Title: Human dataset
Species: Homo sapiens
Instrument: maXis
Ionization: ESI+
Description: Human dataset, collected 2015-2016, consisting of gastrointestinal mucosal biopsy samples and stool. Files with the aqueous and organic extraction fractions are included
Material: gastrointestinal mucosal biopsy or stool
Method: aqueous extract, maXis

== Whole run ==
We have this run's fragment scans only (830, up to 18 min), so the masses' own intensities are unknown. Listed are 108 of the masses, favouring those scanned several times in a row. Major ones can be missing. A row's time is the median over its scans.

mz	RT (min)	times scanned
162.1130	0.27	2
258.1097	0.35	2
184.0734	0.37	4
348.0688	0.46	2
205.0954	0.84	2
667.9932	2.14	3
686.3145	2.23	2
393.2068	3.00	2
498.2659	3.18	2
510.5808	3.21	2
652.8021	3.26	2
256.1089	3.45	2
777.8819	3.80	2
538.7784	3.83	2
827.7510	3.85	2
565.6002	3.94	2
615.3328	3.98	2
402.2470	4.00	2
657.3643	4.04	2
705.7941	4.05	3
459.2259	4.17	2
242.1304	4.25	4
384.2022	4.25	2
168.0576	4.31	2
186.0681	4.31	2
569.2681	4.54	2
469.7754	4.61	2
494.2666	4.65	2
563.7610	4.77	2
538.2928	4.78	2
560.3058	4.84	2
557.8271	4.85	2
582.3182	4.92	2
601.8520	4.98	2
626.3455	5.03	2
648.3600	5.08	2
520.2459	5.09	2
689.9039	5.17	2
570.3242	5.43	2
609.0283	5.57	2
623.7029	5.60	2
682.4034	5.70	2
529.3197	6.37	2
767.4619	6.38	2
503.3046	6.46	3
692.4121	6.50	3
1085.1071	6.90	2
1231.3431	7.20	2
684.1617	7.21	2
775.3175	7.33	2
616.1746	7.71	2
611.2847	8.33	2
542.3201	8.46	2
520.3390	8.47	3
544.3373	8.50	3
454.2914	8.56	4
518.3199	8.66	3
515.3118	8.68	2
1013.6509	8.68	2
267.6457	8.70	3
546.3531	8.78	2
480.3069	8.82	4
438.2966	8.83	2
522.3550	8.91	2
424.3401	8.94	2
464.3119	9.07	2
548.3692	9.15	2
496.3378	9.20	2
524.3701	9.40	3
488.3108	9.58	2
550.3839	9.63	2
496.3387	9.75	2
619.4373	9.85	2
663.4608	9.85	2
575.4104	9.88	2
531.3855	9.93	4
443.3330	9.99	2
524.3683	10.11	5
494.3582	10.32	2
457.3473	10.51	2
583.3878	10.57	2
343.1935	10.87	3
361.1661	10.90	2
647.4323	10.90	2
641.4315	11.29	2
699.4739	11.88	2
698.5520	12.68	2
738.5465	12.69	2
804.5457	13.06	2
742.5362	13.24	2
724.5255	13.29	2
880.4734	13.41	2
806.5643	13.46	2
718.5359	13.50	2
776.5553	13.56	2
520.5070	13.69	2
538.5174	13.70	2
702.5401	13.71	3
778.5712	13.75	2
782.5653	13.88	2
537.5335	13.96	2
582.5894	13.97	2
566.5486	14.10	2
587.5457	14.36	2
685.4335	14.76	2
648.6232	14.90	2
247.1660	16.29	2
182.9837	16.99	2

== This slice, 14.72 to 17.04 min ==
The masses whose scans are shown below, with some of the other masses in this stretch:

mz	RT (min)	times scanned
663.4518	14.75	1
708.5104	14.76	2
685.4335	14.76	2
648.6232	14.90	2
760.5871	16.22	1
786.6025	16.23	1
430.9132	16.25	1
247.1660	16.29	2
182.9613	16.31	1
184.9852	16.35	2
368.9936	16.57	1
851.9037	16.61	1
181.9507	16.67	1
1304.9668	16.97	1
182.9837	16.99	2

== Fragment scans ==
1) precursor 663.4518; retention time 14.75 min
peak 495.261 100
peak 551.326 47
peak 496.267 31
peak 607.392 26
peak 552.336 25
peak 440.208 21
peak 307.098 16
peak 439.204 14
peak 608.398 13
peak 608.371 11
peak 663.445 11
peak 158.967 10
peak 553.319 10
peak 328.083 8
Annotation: [M+H]+ of C42H63O4P; best candidate, uncertain: Tris(2,4-di-tert-butylphenyl)phosphate, CC(C)(C)c1ccc(OP(=O)(Oc2ccc(C(C)(C)C)cc2C(C)(C)C)Oc2ccc(C(C)(C)C)cc2C(C)(C)C)c(C(C)(C)C)c1. (p = 0.60). Likely class: Organic phosphoric acids and derivatives.
Chance of each structure for C42H63O4P [M+H]+: Tris(2,4-di-tert-butylphenyl)phosphate, CC(C)(C)c1ccc(OP(=O)(Oc2ccc(C(C)(C)C)cc2C(C)(C)C)Oc2ccc(C(C)(C)C)cc2C(C)(C)C)c(C(C)(C)C)c1 (60%) | not listed (40%)
Assigned peaks: 663.445 C42H64O4P+ precursor | 607.392 C38H56O4P+ (loss of C4H8) | 551.326 C34H48O4P+ | 495.261 C30H40O4P+ | 439.204 C26H32O4P+

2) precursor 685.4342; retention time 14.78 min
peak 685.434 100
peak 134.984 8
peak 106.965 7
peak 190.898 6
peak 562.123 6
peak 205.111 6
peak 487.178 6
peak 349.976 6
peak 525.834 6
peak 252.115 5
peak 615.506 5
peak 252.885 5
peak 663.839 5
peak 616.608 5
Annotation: Comes out with scan 1, and the two masses fit one molecule, C42H63O4P, as [M+H]+ there and [M+Na]+ here. The ion is then C42H63NaO4P+.

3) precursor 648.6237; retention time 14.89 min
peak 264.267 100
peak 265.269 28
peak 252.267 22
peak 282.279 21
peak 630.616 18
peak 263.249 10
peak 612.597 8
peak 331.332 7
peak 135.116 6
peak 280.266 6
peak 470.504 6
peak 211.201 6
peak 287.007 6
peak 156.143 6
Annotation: Fragments are those of a ceramide. Mass fits Cer 18:1;O2/24:1, C42H81NO3, as [M+H]+. Double-bond positions are not determined.
Assigned peaks: 630.616 C42H80NO2+ (loss of H2O) | 331.332 C24H43+ | 282.279 C18H36NO+ | 264.267 C18H34N+ | 252.267 C17H34N+ | 135.116 C10H15+

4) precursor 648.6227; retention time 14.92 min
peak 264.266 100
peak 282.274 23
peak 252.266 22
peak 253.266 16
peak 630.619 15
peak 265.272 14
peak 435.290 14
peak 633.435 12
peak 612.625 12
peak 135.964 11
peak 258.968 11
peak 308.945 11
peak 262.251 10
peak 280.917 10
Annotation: Likely the lipid Cer 42:2;O2 (C42H81NO3, [M+H]+). (p = 0.76).
Assigned peaks: 630.619 C42H80NO2+ (loss of H2O) | 264.266 C18H34N+ | 262.251 C18H32N+ | 252.266 C17H34N+

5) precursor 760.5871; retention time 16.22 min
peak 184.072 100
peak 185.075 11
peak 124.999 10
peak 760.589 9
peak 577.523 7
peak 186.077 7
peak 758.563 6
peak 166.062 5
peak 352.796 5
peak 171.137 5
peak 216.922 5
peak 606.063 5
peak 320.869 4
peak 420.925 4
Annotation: Fragments are those of a phosphatidylcholine. Mass fits PC 34:1, C42H82NO8P, as [M+H]+.
Assigned peaks: 760.589 C42H83NO8P+ precursor | 184.072 C5H15NO4P+ | 171.137 C10H19O2+ | 166.062 C5H13NO3P+ | 124.999 C2H6O4P+

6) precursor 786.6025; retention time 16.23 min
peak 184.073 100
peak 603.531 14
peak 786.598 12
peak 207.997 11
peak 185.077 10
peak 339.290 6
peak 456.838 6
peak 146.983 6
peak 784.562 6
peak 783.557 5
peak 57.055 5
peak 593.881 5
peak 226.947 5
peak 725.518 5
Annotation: Composition C44H85NO8P+; not identified further. (p = 0.91). Likely class: Glycerophospholipids.
Assigned peaks: 786.598 C44H85NO8P+ precursor | 603.531 C39H71O4+ | 184.073 C5H15NO4P+ | 146.983 C4H4O4P+

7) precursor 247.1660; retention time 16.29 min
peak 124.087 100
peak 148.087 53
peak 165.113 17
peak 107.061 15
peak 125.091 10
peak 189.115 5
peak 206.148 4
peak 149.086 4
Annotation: Tentative composition C12H19N6+. (p = 0.74).
Assigned peaks: 165.113 C8H13N4+ (loss of C4H6N2) | 148.087 C8H10N3+ (loss of C4H9N3) | 124.087 C6H10N3+ | 107.061 C6H7N2+

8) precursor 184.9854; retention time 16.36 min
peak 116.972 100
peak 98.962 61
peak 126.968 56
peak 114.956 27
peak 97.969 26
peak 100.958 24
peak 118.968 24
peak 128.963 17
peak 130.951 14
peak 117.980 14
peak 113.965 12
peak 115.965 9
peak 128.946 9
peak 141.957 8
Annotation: Likely inorganic or metal-containing ion. (p = 0.80)

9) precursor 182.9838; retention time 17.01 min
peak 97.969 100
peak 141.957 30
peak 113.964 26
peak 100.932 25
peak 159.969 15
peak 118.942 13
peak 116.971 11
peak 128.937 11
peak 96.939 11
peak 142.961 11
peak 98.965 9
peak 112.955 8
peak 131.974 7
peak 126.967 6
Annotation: Likely inorganic or metal-containing ion. (p = 0.80)

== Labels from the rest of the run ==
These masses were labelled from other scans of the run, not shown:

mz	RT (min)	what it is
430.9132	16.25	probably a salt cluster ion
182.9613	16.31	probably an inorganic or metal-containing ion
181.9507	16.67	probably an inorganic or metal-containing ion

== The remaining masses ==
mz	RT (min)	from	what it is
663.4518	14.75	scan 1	tentatively Tris(2,4-di-tert-butylphenyl)phosphate, C42H63O4P [M+H]+, usually a lab contaminant
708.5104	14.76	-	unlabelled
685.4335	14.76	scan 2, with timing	probably [M+Na]+ of the molecule that gives 663.4518 (tentatively Tris(2,4-di-tert-butylphenyl)phosphate), usually a lab contaminant
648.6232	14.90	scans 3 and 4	Cer 18:1;O2/24:1, C42H81NO3 [M+H]+
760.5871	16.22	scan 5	PC 34:1, C42H82NO8P [M+H]+
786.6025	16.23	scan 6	C44H85NO8P+
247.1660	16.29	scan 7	tentatively C12H19N6+
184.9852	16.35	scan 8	probably an inorganic or metal-containing ion
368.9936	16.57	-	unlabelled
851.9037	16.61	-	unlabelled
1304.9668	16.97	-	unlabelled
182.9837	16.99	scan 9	probably an inorganic or metal-containing ion

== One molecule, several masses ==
- At 14.75 min, 2 masses probably come from one molecule, tentatively Tris(2,4-di-tert-butylphenyl)phosphate (C42H63O4P), usually a lab contaminant: 663.4518 [M+H]+ and 685.4335 [M+Na]+.